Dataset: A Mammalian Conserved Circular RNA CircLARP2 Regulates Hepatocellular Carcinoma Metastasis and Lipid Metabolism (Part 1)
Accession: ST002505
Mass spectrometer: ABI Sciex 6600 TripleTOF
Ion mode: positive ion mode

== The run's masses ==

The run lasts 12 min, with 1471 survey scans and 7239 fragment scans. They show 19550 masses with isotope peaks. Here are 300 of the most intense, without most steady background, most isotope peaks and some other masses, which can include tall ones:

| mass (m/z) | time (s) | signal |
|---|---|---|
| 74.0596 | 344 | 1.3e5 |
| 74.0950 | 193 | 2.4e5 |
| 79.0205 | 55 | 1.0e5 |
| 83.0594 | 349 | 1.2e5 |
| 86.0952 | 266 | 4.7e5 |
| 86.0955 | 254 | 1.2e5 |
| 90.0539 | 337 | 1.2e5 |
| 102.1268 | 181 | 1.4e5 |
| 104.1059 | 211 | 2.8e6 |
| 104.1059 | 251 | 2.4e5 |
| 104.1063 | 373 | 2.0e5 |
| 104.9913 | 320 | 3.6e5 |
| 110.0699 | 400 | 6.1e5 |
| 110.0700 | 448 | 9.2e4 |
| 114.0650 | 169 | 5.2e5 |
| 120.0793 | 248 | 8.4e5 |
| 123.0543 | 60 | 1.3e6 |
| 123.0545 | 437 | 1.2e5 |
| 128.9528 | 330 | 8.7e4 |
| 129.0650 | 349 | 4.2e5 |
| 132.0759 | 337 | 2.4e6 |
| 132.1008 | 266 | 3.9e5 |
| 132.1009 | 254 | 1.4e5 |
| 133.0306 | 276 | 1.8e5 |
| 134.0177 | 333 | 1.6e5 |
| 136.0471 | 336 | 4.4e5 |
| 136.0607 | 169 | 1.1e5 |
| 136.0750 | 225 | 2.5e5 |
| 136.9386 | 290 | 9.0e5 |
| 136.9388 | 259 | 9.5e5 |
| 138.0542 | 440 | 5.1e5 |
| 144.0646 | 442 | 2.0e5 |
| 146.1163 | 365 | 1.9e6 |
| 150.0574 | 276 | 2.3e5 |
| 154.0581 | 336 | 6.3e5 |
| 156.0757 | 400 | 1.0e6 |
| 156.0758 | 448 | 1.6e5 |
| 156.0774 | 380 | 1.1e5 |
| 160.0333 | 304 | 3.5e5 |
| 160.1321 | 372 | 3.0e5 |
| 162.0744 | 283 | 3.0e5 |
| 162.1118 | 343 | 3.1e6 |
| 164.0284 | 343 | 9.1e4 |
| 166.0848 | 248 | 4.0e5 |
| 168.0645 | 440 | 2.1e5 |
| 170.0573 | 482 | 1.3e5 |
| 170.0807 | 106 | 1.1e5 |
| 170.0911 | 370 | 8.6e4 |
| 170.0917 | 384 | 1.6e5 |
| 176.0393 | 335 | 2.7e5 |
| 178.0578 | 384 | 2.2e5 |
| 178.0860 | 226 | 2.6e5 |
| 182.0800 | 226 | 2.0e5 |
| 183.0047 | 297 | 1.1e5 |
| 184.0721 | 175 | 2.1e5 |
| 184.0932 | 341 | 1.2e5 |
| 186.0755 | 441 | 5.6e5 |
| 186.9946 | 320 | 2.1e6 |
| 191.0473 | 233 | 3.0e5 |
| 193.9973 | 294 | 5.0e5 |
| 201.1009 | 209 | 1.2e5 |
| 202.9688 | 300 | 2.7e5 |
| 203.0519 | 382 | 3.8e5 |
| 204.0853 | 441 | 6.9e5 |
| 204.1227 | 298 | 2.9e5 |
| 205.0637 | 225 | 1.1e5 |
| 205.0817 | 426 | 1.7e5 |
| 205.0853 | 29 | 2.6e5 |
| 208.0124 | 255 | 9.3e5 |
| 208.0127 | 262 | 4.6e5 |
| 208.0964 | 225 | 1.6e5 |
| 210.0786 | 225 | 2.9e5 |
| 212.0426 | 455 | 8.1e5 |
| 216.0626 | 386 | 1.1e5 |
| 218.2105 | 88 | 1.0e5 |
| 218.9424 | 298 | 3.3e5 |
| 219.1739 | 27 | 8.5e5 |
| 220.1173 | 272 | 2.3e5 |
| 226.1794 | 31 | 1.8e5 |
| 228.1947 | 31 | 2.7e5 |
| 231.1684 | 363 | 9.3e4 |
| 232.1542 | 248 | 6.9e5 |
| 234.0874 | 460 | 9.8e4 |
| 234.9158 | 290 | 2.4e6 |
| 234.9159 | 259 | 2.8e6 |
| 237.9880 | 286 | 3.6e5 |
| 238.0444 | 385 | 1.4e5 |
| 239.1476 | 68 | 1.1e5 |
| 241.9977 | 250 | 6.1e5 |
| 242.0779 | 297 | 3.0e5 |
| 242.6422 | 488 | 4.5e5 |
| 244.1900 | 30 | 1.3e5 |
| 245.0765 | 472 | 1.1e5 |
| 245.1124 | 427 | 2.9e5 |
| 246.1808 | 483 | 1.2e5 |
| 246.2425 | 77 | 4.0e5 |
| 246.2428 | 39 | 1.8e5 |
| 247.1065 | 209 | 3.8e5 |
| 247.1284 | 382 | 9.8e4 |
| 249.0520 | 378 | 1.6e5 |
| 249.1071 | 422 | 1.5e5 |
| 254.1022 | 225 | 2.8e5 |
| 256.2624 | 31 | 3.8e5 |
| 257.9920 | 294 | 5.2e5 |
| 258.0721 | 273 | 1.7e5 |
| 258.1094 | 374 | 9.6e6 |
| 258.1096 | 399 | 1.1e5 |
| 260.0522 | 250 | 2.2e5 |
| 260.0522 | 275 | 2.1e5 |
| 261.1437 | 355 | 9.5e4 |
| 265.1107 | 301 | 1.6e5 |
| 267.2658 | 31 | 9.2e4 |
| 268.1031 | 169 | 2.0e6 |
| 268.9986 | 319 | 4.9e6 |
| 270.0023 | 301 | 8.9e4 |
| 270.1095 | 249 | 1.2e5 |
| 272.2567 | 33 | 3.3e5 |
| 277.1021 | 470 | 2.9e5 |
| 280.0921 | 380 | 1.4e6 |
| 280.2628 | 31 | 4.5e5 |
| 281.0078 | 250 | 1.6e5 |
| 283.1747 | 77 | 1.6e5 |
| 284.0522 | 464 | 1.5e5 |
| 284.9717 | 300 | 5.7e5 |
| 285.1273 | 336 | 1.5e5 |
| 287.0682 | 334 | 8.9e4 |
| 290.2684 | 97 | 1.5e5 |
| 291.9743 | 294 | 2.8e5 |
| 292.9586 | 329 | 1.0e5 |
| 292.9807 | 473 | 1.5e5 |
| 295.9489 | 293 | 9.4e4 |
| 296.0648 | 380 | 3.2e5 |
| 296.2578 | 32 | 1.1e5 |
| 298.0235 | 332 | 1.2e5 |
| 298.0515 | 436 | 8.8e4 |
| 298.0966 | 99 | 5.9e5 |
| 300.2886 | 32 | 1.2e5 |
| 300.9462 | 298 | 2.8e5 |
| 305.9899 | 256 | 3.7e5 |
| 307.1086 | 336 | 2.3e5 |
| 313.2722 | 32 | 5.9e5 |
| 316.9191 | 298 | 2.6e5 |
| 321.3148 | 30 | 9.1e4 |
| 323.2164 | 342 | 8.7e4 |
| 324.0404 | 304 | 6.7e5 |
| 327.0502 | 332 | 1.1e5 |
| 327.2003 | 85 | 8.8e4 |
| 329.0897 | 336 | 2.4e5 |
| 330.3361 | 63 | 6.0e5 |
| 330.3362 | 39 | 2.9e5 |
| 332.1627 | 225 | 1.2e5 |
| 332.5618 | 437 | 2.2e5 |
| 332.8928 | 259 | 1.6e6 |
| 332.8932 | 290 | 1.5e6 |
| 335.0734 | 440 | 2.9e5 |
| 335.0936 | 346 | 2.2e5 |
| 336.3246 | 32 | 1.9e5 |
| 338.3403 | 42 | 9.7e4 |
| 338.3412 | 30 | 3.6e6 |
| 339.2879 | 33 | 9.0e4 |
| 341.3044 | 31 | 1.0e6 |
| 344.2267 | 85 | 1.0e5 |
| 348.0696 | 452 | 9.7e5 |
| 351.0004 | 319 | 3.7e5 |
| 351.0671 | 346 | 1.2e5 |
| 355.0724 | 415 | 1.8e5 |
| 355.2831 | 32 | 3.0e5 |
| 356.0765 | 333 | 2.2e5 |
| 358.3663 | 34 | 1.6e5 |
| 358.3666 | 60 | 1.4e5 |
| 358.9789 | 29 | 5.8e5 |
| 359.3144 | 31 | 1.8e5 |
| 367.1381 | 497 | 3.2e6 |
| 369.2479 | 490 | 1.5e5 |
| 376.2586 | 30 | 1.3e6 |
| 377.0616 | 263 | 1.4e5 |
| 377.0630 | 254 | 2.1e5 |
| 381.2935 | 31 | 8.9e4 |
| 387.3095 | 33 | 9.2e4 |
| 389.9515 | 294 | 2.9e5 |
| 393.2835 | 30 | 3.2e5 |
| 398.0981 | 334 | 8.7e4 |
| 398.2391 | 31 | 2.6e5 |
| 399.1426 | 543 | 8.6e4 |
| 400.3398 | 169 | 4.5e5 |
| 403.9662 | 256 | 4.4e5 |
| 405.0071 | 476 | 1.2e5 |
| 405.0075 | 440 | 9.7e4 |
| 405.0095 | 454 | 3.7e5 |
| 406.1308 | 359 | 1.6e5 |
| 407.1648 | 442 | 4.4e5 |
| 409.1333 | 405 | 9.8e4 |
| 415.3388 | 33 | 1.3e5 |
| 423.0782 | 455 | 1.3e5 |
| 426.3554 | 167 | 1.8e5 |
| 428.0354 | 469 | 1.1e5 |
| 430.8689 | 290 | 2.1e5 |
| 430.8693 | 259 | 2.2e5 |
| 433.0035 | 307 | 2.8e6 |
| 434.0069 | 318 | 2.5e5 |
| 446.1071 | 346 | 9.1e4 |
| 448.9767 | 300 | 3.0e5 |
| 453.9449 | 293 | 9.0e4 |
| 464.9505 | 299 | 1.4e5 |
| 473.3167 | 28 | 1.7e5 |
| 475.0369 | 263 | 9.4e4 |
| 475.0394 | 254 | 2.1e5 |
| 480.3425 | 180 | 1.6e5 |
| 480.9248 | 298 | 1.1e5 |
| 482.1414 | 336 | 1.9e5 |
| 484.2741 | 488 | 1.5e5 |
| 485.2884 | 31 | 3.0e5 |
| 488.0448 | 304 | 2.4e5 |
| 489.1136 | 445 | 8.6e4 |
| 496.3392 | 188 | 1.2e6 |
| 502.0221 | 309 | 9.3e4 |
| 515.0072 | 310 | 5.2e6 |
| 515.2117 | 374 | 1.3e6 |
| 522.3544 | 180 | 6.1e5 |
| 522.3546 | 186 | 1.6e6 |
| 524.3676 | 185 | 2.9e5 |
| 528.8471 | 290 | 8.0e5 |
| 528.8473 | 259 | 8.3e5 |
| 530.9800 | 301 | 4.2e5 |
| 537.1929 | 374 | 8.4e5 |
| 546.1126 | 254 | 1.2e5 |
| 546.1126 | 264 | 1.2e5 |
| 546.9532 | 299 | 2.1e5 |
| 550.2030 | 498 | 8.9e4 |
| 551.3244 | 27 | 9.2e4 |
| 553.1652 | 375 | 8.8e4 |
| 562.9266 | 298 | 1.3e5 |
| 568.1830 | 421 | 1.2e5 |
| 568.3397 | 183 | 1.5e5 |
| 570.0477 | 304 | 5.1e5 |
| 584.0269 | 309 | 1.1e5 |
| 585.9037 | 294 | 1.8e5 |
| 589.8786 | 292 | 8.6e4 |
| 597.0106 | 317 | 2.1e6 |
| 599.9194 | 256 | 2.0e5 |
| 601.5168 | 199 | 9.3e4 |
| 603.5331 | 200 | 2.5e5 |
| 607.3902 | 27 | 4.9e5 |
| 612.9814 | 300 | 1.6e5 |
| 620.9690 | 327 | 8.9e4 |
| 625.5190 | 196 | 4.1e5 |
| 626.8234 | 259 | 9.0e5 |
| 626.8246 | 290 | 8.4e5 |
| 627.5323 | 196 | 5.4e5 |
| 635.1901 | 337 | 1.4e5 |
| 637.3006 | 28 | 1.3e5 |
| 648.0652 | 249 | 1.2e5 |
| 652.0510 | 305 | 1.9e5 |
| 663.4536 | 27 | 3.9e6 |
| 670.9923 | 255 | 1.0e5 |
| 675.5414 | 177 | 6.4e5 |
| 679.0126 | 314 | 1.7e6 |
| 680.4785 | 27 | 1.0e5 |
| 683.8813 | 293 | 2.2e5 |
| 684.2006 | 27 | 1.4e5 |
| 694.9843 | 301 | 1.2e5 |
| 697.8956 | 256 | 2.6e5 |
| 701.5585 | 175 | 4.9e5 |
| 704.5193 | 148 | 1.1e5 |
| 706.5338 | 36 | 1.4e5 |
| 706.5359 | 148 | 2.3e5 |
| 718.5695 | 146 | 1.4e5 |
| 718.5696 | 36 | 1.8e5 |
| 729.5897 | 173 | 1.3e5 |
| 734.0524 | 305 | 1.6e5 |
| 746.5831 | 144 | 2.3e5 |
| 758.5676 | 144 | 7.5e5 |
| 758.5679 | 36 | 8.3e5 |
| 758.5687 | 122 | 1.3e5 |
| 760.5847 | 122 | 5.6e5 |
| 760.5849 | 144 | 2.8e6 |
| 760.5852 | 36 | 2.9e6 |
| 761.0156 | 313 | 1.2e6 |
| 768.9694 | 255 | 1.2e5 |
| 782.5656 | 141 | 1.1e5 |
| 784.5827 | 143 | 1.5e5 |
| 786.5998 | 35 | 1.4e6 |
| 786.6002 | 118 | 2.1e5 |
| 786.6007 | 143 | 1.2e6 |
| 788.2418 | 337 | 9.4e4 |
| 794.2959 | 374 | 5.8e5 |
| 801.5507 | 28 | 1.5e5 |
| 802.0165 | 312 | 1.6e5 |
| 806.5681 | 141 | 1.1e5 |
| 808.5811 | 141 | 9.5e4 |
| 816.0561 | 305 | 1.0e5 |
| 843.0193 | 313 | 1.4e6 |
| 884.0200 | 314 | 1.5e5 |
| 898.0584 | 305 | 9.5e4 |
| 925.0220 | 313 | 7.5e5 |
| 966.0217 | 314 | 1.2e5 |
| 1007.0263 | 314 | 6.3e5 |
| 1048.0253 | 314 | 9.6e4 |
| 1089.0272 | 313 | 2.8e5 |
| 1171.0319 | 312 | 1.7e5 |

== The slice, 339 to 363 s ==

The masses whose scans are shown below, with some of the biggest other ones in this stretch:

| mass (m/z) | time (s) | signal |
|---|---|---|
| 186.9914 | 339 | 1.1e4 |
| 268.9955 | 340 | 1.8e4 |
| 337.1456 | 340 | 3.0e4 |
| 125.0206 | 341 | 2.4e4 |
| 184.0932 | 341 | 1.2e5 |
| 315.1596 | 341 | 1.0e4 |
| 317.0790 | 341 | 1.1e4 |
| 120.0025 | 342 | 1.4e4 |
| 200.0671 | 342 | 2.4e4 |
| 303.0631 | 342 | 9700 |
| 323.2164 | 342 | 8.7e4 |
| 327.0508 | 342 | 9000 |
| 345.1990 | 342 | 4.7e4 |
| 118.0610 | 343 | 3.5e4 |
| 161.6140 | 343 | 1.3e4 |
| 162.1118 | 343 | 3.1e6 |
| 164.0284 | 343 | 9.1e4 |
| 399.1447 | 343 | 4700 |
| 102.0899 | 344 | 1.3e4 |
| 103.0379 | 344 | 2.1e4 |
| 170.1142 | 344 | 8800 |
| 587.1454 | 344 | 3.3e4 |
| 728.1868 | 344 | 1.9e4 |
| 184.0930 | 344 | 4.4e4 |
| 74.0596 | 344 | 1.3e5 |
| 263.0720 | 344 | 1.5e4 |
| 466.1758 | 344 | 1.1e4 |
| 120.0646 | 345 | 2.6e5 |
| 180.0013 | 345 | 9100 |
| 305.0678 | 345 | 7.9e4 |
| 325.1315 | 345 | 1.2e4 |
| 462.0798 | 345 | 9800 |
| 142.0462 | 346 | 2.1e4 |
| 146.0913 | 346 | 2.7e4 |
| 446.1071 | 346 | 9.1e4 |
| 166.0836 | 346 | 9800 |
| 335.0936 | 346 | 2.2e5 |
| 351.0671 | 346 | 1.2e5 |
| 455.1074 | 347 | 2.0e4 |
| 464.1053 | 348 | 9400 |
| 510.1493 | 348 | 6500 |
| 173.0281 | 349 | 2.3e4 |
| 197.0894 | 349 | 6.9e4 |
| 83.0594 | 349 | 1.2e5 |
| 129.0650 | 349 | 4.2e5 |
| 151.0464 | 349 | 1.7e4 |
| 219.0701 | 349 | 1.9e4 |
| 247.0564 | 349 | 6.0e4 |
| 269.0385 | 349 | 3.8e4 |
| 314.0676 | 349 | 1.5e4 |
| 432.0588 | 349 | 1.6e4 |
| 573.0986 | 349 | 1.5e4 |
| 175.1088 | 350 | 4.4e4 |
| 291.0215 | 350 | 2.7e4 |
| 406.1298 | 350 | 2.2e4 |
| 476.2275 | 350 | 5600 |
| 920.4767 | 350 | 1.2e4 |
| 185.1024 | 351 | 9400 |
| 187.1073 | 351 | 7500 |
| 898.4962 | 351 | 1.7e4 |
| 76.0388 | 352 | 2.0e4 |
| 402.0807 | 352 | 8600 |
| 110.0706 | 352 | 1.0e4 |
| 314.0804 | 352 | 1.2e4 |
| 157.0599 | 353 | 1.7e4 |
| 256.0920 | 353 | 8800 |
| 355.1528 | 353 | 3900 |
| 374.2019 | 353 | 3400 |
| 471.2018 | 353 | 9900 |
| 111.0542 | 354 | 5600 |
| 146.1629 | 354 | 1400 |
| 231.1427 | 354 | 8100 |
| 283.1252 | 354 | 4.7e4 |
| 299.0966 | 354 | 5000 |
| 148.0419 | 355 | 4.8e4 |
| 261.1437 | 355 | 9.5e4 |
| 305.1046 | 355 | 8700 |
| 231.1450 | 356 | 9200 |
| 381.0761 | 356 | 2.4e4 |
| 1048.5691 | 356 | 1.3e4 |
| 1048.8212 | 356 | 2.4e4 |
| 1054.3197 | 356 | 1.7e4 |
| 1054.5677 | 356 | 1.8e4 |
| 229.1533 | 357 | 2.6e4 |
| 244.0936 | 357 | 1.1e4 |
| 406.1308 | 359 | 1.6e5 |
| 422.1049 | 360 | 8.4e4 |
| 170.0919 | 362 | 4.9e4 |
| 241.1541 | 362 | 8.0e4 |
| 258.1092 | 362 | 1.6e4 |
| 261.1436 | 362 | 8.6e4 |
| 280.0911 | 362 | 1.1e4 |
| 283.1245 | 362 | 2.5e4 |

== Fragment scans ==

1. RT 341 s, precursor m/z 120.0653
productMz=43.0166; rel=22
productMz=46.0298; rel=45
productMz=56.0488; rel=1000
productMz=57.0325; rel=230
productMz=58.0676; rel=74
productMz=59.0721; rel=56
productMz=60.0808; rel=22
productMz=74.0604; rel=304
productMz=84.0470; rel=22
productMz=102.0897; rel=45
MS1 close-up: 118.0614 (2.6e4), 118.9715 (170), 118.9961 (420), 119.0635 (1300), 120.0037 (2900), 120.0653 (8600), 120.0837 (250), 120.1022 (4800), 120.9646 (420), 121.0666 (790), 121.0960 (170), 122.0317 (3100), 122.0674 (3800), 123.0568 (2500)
Putatively threonine (C4H9NO3, [M+H]+): CC(O)C(N)C(=O)O.
Fragment ions:
46.0298 CH4NO+ (loss of C3H6O2)
56.0488 C3H6N+ (loss of CH2O2 + H2O)
57.0325 C3H5O+ (loss of CH5NO2)
74.0604 C3H8NO+ (loss of CH2O2)

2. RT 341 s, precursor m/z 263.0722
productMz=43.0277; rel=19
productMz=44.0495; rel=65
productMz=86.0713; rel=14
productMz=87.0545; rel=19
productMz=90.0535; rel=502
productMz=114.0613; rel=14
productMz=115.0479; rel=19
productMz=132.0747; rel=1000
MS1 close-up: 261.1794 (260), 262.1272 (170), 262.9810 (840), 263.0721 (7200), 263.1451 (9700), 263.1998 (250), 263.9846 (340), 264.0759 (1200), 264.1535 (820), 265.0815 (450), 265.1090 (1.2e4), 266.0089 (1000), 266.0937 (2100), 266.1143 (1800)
Small ions: 90.0535 C3H8NO2+, 44.0495 C2H6N+. The spectrum may be mixed.

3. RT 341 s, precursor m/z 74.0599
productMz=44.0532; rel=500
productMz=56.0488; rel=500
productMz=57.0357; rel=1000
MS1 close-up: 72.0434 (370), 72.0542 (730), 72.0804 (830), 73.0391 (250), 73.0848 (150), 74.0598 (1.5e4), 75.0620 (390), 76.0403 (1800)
Ion C3H8NO+, likely [M+H]+ of C3H7NO; structure open.

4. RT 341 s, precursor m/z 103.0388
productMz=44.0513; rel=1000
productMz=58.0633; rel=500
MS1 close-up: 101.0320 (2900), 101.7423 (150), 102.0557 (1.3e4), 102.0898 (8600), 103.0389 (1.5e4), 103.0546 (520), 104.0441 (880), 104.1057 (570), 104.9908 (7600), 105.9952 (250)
The ion is C4H7O3+. Possibly formed in the source. Much of the strong signal is not assigned to this ion.

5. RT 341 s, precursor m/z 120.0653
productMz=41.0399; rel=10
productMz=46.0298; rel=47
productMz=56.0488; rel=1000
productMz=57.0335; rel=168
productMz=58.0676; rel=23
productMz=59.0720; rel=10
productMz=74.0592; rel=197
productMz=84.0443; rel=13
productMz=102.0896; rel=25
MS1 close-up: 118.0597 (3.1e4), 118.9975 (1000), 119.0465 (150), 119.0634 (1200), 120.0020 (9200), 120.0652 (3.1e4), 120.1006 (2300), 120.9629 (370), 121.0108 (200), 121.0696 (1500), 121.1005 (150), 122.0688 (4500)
[M+H]+, C4H9NO3, CC(O)C(N)C(=O)O, threonine [level 2]. Belongs to Organic acids and derivatives > Carboxylic acids and derivatives.
Fragment ions:
46.0298 CH4NO+ (loss of C3H6O2)
56.0488 C3H6N+ (loss of CH2O2 + H2O)
57.0335 C3H5O+ (loss of CH5NO2)
74.0592 C3H8NO+ (loss of CH2O2)
84.0443 C4H6NO+ (loss of 2 H2O)

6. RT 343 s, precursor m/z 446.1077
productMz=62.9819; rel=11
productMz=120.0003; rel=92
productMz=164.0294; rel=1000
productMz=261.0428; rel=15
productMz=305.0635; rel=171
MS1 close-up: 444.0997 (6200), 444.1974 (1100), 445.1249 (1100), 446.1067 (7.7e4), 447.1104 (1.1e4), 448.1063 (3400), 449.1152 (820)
Unknown.

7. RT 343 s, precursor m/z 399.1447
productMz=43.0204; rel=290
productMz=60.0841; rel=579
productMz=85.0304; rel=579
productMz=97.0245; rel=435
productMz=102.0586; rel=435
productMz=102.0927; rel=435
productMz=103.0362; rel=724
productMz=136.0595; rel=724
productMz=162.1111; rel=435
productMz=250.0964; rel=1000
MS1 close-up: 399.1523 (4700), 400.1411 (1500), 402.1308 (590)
The ion is C15H23N6O5S+.
Fragment ions:
136.0595 C4H10NO4+
250.0964 C7H16N5O3S+ (loss of C8H7NO2)

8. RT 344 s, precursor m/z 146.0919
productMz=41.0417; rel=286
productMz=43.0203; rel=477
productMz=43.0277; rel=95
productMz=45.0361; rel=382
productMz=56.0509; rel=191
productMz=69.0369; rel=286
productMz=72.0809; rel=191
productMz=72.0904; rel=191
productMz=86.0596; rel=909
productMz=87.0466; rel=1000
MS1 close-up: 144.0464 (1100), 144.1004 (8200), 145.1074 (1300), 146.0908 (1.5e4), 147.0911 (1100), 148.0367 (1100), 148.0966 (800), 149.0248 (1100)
Level 2: 4-guanidinobutanoic acid | C5H11N3O2 | [M+H]+ | NC(N)=NCCCC(=O)O.
Fragment ions:
86.0596 C4H8NO+ (loss of CH4N2O)

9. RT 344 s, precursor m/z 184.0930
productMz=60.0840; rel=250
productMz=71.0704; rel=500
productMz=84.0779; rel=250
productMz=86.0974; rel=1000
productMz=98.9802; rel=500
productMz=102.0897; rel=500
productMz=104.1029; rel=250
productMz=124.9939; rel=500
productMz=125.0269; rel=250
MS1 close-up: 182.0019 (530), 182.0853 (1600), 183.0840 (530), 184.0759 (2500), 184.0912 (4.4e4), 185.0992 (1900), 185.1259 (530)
The ion is C7H15NNaO3+. This ion alone may not settle the call.

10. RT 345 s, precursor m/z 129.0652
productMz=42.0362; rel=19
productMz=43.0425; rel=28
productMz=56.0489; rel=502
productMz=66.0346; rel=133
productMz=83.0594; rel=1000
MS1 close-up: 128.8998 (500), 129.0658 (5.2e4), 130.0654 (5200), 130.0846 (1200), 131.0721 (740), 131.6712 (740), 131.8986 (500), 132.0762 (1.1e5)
[M+H]+ of C5H8N2O2; best candidate, uncertain: 2-Amino-4-cyanobutanoic acid, N#CCCC(N)C(=O)O.
Ranked candidates for C5H8N2O2 [M+H]+:
2-Amino-4-cyanobutanoic acid, N#CCCC(N)C(=O)O 68%
1,2,3,4-tetrahydropyridazine-3-carboxylic acid, O=C(O)C1CC=CNN1 7%
1,2,3,6-tetrahydropyrazine-2-carboxylic acid, O=C(O)C1CN=CCN1 7%
none of these 18%
Fragment ions:
56.0489 C3H6N+ (loss of C2H3NO2)
66.0346 C4H4N+ (loss of CH5NO2)
83.0594 C4H7N2+ (loss of CH2O2)

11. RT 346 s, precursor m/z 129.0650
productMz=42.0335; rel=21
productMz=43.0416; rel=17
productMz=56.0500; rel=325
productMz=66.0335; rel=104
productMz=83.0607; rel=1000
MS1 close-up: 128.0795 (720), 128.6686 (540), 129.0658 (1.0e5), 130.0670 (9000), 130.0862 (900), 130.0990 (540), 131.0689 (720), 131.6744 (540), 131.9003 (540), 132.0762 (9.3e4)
The ion is C5H9N2O2+. Class: Carboxylic acids and derivatives.
Fragment ions:
56.0500 C3H6N+ (loss of C2H3NO2)
66.0335 C4H4N+ (loss of CH5NO2)
83.0607 C4H7N2+ (loss of CH2O2)

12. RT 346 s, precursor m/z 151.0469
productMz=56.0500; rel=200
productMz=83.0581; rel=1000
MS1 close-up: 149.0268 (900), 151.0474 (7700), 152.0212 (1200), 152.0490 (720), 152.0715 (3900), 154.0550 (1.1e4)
Elutes with scan 10, and together they fit one molecule, C5H8N2O2, as [M+H]+ there and [M+Na]+ here. [M+Na]+ of C5H8N2O2; best candidate, uncertain: 2-Amino-4-cyanobutanoic acid, N#CCCC(N)C(=O)O. Class: Carboxylic acids and derivatives. This ion alone may not settle the call.
Fragment ions:
56.0500 C3H6N+ (loss of C2H2NNaO2)

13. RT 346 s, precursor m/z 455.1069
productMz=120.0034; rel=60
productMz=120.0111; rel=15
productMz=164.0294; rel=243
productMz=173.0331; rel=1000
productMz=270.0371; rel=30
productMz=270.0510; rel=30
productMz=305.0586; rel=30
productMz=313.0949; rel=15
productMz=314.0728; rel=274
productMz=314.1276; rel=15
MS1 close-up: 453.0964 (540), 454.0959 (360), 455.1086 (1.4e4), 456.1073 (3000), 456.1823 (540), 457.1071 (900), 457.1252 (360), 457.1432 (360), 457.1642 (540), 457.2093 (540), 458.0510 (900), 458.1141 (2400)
Candidate ion formulas, none certain: C14H23N4O11S+, score 0.17.

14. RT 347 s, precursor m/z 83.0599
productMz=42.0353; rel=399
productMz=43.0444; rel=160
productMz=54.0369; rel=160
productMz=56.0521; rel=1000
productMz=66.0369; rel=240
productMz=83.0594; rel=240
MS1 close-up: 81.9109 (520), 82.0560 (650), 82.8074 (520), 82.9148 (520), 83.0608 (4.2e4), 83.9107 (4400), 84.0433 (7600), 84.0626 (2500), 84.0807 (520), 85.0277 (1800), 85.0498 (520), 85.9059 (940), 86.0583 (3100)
Appears at about the same time as scan 10, which has this ion among its fragments, so it may be a piece formed before the scan. From this scan alone: The ion is C4H7N2+. Possibly formed in the source. Much of the strong signal is not assigned to this ion.

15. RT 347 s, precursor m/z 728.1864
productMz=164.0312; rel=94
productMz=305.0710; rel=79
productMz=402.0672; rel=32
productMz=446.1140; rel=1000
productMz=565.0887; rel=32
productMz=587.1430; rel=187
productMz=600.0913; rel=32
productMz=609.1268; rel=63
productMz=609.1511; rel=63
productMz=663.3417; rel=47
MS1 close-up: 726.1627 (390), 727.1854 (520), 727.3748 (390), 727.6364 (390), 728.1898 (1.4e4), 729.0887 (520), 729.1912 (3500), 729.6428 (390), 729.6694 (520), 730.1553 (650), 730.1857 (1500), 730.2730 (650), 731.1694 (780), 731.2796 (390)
Candidate ion formulas, none certain: C27H38NO22+, score 0.45; C38H35NO12P+, score 0.26.

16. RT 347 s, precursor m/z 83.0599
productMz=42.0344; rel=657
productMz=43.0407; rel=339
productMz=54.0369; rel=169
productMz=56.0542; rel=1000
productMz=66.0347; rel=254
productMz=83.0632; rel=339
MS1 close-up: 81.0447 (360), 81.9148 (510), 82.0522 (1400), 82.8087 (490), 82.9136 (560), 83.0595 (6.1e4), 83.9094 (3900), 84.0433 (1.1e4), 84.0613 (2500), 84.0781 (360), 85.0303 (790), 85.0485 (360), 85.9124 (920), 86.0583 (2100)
Appears at about the same time as scan 10, whose fragments include this mass, so it may be a piece broken off in the ion source. From this scan alone: The ion is C4H7N2+. Possibly formed in the source.
Fragment ions:
42.0344 C2H4N+ (loss of C2H3N)
66.0347 C4H4N+ (loss of NH3)

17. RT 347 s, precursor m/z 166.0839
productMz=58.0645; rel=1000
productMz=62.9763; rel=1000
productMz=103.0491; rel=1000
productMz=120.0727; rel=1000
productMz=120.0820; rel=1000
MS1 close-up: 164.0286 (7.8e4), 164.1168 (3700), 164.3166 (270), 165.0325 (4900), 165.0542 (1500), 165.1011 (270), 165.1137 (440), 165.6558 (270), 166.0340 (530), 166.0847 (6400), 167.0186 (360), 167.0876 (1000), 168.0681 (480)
The ion is C7H13NNaO2+. This ion alone may not settle the call. Much of the strong signal is not assigned to this ion.

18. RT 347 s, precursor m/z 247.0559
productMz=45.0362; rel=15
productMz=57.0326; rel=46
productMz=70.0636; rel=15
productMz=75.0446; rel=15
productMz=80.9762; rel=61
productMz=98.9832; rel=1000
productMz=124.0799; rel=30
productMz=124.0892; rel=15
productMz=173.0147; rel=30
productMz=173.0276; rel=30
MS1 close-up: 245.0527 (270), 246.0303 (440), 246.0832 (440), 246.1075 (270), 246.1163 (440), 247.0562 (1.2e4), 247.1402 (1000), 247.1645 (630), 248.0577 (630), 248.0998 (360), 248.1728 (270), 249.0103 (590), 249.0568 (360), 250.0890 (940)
[M+H]+ of C6H15O8P; best candidate, uncertain: glycero-3-phospho-(1'-glycerol), O=P(O)(OCC(O)CO)OCC(O)CO.
Ranked candidates for C6H15O8P [M+H]+:
glycero-3-phospho-(1'-glycerol), O=P(O)(OCC(O)CO)OCC(O)CO 68%
O=P(O)(OCC(O)CO)OC(CO)CO 4%
none of these 28%
Fragment ions:
57.0326 C3H5O+
98.9832 H4O4P+ (loss of C6H12O4)

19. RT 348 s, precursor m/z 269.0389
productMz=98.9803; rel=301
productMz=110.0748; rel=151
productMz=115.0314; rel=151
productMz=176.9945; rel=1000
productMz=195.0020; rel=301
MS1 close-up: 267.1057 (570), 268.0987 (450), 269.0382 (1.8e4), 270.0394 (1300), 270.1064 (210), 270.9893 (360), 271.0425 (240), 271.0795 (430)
Comes out with scan 18, and the two masses fit one molecule, C6H15O8P, as [M+H]+ there and [M+Na]+ here. [M+Na]+ of C6H15O8P; best candidate, uncertain: glycero-3-phospho-(1'-glycerol), O=P(O)(OCC(O)CO)OCC(O)CO. This ion alone may not settle the call.
Fragment ions:
176.9945 C5H6O5P+
195.0020 C3H9NaO6P+ (loss of C3H6O2)

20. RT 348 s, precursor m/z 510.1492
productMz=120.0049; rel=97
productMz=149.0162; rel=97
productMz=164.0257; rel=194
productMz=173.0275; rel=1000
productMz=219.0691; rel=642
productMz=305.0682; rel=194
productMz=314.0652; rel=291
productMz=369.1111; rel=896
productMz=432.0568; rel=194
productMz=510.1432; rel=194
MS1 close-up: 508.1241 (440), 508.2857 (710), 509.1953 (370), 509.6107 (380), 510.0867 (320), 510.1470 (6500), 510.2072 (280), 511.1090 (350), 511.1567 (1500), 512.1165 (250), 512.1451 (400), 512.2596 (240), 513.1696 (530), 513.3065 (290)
Candidate ion formulas, none certain: C27H29NO5PS+, score 0.09.

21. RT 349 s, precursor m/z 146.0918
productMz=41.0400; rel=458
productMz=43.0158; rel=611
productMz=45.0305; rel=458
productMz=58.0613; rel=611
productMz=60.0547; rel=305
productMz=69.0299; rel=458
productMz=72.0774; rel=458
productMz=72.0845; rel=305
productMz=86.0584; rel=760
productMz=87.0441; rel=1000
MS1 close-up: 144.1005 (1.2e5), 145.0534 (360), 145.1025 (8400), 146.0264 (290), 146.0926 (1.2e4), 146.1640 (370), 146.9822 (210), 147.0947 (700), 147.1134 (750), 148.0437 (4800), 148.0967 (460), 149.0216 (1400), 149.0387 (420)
The ion is C5H12N3O2+. A better scan would help confirm this. Much of the strong signal is not assigned to this ion.

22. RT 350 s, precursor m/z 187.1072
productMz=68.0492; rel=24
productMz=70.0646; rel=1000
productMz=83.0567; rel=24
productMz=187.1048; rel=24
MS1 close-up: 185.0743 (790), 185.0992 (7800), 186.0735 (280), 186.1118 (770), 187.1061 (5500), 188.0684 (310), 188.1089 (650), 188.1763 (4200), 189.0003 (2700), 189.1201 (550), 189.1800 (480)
The ion is C8H15N2O3+. A better scan would help confirm this.
Ranked candidates for C8H14N2O3 [M+H]+:
Alanyl-proline, CC(N)C(=O)N1CCCC1C(=O)O 11%
Methyl prolylglycinate, COC(=O)CNC(=O)C1CCCN1 5%
none of these 84%
Fragment ions:
70.0646 C4H8N+ (loss of C4H7NO3)

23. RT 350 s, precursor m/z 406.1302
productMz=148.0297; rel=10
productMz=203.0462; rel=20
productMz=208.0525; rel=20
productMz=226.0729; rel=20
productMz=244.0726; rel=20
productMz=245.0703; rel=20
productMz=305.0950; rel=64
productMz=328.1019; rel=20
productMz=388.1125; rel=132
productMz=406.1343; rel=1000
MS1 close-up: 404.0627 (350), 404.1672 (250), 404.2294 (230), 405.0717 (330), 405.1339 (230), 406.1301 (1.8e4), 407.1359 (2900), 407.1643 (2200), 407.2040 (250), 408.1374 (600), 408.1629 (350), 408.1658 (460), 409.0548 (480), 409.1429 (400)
The ion is C14H25NNaO11+. A better scan would help confirm this.

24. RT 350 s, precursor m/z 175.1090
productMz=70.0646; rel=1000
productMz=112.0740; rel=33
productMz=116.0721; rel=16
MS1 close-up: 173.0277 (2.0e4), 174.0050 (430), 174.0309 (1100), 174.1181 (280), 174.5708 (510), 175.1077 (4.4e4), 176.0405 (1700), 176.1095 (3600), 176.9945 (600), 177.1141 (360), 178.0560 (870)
Ion C7H15N2O3+, likely [M+H]+ of C7H14N2O3; structure open. Class: Carboxylic acids and derivatives.
Fragment ions:
70.0646 C4H8N+ (loss of C3H7NO3)

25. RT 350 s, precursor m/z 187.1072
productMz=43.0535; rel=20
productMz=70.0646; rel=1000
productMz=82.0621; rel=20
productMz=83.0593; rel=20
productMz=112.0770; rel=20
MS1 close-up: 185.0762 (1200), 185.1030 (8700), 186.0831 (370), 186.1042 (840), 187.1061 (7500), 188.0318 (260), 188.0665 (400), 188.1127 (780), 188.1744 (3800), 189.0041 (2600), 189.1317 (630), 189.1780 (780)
The ion is C8H15N2O3+.
Ranked candidates for C8H14N2O3 [M+H]+:
Alanyl-proline, CC(N)C(=O)N1CCCC1C(=O)O 12%
Methyl prolylglycinate, COC(=O)CNC(=O)C1CCCN1 6%
none of these 82%
Fragment ions:
70.0646 C4H8N+ (loss of C4H7NO3)

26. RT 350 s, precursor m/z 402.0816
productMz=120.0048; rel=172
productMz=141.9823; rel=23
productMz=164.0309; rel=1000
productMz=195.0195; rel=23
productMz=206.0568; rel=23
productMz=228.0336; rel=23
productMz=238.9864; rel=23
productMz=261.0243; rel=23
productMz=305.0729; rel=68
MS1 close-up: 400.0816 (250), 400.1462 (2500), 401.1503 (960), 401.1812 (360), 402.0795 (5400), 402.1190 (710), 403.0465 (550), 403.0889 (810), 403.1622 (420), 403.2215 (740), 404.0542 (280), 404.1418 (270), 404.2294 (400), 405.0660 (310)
Candidate ion formulas, none certain: C11H22N3O9P2+, score 0.16.

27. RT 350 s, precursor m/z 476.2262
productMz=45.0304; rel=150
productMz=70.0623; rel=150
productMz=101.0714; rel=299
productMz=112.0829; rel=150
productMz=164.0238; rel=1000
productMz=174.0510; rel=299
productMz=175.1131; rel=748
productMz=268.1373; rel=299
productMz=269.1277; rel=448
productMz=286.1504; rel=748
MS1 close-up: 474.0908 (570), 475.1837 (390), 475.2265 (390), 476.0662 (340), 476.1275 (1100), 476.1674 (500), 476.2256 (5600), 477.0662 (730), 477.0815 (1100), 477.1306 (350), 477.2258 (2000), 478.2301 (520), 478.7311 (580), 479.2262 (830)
Candidate ion formulas, none certain: C24H31N5NaO4+, score 0.33. Small ions: 101.0714 C4H9N2O+.

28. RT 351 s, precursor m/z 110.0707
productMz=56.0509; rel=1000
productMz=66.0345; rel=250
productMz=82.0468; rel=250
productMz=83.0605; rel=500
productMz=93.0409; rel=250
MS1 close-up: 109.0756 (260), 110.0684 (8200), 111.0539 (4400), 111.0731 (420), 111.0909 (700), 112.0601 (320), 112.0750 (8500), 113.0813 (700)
Ion C5H8N3+, likely [M+H]+ of C5H7N3; structure open.

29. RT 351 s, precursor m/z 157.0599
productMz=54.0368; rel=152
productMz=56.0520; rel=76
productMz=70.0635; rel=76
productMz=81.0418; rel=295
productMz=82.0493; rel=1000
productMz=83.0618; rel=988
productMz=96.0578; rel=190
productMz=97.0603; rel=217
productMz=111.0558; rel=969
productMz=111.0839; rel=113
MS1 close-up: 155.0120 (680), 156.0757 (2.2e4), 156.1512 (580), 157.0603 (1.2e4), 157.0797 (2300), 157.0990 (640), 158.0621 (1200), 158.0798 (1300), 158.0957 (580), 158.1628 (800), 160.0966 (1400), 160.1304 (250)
Neutral losses: CH2O2 to 111.0558. Small ions: 111.0558 C5H7N2O+.

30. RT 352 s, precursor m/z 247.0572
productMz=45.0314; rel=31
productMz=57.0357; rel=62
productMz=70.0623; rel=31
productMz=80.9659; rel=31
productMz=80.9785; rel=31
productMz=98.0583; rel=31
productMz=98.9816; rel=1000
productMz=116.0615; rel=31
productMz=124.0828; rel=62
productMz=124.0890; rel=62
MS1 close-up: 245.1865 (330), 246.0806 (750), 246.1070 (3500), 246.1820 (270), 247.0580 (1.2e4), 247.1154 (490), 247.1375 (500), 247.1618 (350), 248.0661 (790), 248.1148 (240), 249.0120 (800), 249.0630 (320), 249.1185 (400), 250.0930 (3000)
Ion formula probably C6H16O8P+. This ion alone may not settle the call. Much of the strong signal is not assigned to this ion.

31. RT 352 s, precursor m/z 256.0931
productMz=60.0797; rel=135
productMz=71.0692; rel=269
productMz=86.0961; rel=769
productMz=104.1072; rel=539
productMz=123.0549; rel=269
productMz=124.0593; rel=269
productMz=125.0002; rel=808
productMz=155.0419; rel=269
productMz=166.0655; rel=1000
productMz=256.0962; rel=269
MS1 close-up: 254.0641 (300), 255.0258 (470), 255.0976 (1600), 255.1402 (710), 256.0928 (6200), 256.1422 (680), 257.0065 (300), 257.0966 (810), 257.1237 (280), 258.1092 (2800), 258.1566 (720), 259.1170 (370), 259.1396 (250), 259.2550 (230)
Ion formula probably C8H19NO6P+. A better scan would help confirm this.
Fragment ions:
60.0797 C3H10N+ (loss of C5H9O6P)
86.0961 C5H12N+ (loss of C3H7O6P)
104.1072 C5H14NO+ (loss of C3H5O5P)
125.0002 C2H6O4P+ (loss of C6H13NO2)
256.0962 precursor

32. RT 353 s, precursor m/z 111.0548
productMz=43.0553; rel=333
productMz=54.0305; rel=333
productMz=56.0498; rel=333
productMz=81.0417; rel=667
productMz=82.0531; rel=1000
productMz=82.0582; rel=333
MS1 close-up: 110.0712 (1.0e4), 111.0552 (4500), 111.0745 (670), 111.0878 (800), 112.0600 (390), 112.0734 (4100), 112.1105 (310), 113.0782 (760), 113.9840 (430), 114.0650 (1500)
Ion C5H7N2O+, likely [M+H]+ of C5H6N2O; structure open. Class: Azoles.
Ranked candidates for C5H6N2O [M+H]+:
Imidazole-4-acetaldehyde, O=CCc1c[nH]cn1 46%
none of these 54%
Fragment ions:
43.0553 C3H7+ (loss of C2N2O)
56.0498 C3H6N+ (loss of C2HNO)

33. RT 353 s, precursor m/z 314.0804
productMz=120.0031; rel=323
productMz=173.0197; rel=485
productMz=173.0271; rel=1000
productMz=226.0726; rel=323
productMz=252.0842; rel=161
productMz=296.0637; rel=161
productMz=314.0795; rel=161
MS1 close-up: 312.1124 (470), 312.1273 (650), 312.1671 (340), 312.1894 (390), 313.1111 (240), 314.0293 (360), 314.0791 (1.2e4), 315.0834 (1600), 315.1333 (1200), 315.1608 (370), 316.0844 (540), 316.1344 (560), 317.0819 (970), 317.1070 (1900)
Candidate ion formulas, none certain: C12H16N3O5S+, score 0.73. If right, neutral C12H15N3O5S, [M+H]+. If C12H16N3O5S+: fragments: 252.0842 C12H14NO5+, 173.0271 C7H9O3S+, 173.0197 C5H5N2O5+.

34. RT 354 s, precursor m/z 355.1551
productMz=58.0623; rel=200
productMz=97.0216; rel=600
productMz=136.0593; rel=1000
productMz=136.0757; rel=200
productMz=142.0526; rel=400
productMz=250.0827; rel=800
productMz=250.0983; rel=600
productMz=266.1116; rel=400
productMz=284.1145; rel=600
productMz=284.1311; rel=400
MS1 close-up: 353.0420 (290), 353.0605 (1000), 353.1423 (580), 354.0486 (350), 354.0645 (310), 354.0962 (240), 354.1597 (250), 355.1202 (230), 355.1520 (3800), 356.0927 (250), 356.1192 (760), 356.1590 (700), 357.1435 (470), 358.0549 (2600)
[M]+ of C14H23N6O3S; a weak lead is S-Adenosylmethioninamine, C[S+](CCCN)CC1OC(n2cnc3c(N)ncnc32)C(O)C1O or something close to it. A better scan would help confirm this.
Ranked candidates for C14H23N6O3S [M]+:
S-Adenosylmethioninamine, C[S+](CCCN)CC1OC(n2cnc3c(N)ncnc32)C(O)C1O 28%
none of these 72%
Fragment ions:
136.0757 C8H10NO+
250.0983 C7H16N5O3S+ (loss of C7H7N)

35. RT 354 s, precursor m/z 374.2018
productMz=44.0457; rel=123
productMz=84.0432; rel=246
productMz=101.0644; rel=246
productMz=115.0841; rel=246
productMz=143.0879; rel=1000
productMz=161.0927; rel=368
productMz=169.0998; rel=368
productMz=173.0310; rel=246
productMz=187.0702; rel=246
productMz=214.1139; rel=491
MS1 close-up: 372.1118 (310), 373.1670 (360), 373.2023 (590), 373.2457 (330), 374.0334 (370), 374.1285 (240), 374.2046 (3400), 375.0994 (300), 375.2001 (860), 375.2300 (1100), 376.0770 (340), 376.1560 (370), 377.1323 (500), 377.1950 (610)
Ion formula probably C15H28N5O6+. A better scan would help confirm this.
Fragment ions:
161.0927 C6H13N2O3+
173.0310 C4H5N4O4+
187.0702 C7H11N2O4+ (loss of C8H17N3O2)

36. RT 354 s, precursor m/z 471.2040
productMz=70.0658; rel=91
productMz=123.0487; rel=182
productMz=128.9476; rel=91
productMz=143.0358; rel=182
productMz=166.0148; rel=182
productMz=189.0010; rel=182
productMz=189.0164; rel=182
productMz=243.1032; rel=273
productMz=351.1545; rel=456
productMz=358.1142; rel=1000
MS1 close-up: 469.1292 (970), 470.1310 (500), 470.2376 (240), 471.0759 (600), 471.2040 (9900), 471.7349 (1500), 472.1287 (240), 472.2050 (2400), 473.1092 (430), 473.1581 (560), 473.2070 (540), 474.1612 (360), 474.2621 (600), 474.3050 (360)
Candidate ion formulas, none certain: C24H31N4O4S+, score 0.29. Small ions: 70.0658 C4H8N+.

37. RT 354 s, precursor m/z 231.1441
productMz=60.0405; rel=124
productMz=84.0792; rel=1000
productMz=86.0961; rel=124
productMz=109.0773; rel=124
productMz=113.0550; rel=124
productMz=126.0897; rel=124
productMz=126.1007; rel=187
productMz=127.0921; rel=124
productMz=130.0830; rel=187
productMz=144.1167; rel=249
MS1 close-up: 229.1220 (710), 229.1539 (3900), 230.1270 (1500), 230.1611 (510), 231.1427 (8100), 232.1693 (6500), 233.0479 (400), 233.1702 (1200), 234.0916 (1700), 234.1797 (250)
The ion is C9H19N4O3+. A better scan would help confirm this.

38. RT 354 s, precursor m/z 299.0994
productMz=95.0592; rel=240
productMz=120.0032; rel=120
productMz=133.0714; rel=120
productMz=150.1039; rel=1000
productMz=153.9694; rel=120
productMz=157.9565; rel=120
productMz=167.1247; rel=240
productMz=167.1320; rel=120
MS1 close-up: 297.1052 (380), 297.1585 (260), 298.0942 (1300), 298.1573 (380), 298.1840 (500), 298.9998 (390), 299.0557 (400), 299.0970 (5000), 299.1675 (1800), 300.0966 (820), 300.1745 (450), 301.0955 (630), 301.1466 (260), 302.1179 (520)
[M+K]+ of C11H20N2O5; a weak lead is gamma-Glutamylleucine, CC(C)CC(NC(=O)CCC(N)C(=O)O)C(=O)O or something close to it. Class: Carboxylic acids and derivatives. This ion alone may not settle the call.
Fragment ions:
95.0592 C5H7N2+

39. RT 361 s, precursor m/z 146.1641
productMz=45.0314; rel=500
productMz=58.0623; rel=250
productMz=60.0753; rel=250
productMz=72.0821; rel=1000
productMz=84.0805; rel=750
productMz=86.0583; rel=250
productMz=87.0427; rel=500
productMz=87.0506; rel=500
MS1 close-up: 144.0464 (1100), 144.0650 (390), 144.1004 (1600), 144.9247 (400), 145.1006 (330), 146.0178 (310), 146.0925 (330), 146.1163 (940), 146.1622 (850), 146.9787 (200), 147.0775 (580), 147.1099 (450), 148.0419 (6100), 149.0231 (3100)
Ion formula probably C7H20N3+. Much of the strong signal is not assigned to this ion. The spectrum may be mixed.

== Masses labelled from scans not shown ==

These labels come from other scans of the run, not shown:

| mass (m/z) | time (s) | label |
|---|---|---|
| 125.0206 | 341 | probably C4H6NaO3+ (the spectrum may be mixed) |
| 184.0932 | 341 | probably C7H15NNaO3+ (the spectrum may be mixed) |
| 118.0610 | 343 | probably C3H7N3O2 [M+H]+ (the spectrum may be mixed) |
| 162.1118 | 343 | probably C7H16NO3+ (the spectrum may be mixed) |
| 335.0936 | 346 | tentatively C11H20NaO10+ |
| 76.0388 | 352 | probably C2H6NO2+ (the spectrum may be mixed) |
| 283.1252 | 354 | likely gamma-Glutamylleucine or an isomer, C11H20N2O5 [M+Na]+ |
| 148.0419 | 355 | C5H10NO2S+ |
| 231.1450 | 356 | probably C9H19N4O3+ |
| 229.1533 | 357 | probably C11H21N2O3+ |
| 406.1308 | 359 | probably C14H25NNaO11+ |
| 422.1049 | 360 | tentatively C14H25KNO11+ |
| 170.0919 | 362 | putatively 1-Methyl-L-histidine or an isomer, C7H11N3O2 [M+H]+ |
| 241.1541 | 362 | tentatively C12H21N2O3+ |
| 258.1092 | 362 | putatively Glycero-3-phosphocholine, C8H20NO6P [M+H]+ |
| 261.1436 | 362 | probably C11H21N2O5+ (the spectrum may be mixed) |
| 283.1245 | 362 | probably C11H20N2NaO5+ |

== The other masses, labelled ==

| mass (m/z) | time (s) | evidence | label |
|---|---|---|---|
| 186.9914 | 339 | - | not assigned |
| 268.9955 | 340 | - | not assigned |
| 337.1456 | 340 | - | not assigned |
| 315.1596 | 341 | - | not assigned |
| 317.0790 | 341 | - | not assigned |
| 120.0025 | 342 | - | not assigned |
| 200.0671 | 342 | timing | probably [M+K]+ of the molecule that gives 162.1118 (C7H15NO3) |
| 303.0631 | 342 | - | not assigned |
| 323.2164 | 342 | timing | probably [2M+H]+ of the molecule that gives 162.1118 (C7H15NO3) |
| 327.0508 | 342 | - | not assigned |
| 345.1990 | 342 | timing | probably [2M+Na]+ of the molecule that gives 162.1118 (C7H15NO3) |
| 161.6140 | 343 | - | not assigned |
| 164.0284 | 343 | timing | probably [M+2Na-H]+ of the molecule that gives 120.0646 (putatively threonine) |
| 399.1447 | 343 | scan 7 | C15H23N6O5S+ |
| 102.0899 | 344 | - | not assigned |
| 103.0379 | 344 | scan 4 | probably C4H7O3+ (the spectrum may be mixed) |
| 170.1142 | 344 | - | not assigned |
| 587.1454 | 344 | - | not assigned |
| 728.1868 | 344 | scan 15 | not assigned |
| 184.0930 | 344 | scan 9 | probably C7H15NNaO3+ |
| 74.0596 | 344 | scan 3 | probably C3H7NO [M+H]+ |
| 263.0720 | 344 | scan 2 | not assigned |
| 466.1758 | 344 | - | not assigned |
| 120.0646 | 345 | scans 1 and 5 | putatively threonine, C4H9NO3 [M+H]+ |
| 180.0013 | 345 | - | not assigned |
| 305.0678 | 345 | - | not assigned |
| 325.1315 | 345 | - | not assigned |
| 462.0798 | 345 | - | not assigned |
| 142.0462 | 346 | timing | probably [M+Na]+ of the molecule that gives 120.0646 (putatively threonine) |
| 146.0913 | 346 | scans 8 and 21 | putatively 4-guanidinobutanoic acid, C5H11N3O2 [M+H]+ |
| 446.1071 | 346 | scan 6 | not assigned |
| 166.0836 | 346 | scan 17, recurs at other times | probably C7H13NNaO2+ (the spectrum may be mixed) (perhaps background, or a peak's tail) |
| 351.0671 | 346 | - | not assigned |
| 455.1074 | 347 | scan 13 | not assigned |
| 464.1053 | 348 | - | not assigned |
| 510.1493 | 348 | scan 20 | not assigned |
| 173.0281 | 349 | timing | probably [M+2Na-H]+ of the molecule that gives 129.0650 (tentatively 2-Amino-4-cyanobutanoic acid) |
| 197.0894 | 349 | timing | probably [M+Na]+ of the molecule that gives 175.1088 (C7H14N2O3) |
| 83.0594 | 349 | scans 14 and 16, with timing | C4H7N2+, probably an in-source fragment of the molecule that gives 129.0650 (tentatively 2-Amino-4-cyanobutanoic acid) |
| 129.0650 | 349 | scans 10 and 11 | tentatively 2-Amino-4-cyanobutanoic acid, C5H8N2O2 [M+H]+ |
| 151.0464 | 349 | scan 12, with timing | probably [M+Na]+ of the molecule that gives 129.0650 (tentatively 2-Amino-4-cyanobutanoic acid) |
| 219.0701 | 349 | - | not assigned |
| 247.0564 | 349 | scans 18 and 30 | tentatively glycero-3-phospho-(1'-glycerol), C6H15O8P [M+H]+ |
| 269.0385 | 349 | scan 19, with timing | probably [M+Na]+ of the molecule that gives 247.0564 (tentatively glycero-3-phospho-(1'-glycerol)) |
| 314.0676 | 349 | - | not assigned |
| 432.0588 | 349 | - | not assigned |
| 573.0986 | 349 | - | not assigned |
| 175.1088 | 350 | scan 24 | probably C7H14N2O3 [M+H]+ |
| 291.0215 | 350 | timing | probably [M+2Na-H]+ of the molecule that gives 247.0564 (tentatively glycero-3-phospho-(1'-glycerol)) |
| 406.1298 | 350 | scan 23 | probably C14H25NNaO11+ |
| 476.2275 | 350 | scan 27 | not assigned |
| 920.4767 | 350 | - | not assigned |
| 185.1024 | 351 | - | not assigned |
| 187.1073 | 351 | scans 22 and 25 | probably C8H15N2O3+ |
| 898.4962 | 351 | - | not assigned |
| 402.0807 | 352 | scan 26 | not assigned |
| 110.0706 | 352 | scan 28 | probably C5H7N3 [M+H]+ |
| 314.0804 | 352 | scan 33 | not assigned |
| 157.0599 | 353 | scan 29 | not assigned |
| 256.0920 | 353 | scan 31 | tentatively C8H19NO6P+ |
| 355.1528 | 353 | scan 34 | tentatively S-Adenosylmethioninamine or an isomer, C14H23N6O3S [M]+ |
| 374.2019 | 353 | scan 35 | tentatively C15H28N5O6+ |
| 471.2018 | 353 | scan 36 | not assigned |
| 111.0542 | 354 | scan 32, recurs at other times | probably C5H6N2O [M+H]+ (perhaps background, or a peak's tail) |
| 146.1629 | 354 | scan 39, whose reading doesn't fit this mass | not assigned |
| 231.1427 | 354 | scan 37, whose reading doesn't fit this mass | not assigned |
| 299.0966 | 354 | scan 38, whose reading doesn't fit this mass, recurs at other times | not assigned (perhaps background, or a peak's tail) |
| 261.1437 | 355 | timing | probably [M+H]+ of the molecule that gives 283.1252 (likely gamma-Glutamylleucine or an isomer) |
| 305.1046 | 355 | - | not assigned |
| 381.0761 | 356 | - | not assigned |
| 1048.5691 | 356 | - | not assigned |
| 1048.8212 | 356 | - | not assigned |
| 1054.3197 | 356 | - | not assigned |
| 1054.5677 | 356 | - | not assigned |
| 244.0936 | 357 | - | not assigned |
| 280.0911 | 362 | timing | probably [M+Na]+ of the molecule that gives 258.1092 (putatively Glycero-3-phosphocholine) |

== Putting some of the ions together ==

- At 343 s, 4 masses probably come from one molecule, C7H15NO3: 162.1118 [M+H]+, 200.0671 [M+K]+, 323.2164 [2M+H]+ and 345.1990 [2M+Na]+.
- At 345 s, 3 masses probably come from one molecule, putatively threonine (C4H9NO3): 120.0646 [M+H]+, 142.0462 [M+Na]+ and 164.0284 [M+2Na-H]+.
- At 349 s, 4 masses probably come from one molecule, tentatively 2-Amino-4-cyanobutanoic acid (C5H8N2O2): 129.0650 [M+H]+, 151.0464 [M+Na]+, 173.0281 [M+2Na-H]+ and 83.0594 fragment.
- At 349 s, 3 masses probably come from one molecule, tentatively glycero-3-phospho-(1'-glycerol) (C6H15O8P): 247.0564 [M+H]+, 269.0385 [M+Na]+ and 291.0215 [M+2Na-H]+.
- At 350 s, 2 masses probably come from one molecule, C7H14N2O3: 175.1088 [M+H]+ and 197.0894 [M+Na]+.
- At 354 s, 2 masses probably come from one molecule, likely gamma-Glutamylleucine or an isomer (C11H20N2O5): 283.1252 [M+Na]+ and 261.1437 [M+H]+.
- At 362 s, 2 masses probably come from one molecule, putatively Glycero-3-phosphocholine (C8H20NO6P): 258.1092 [M+H]+ and 280.0911 [M+Na]+.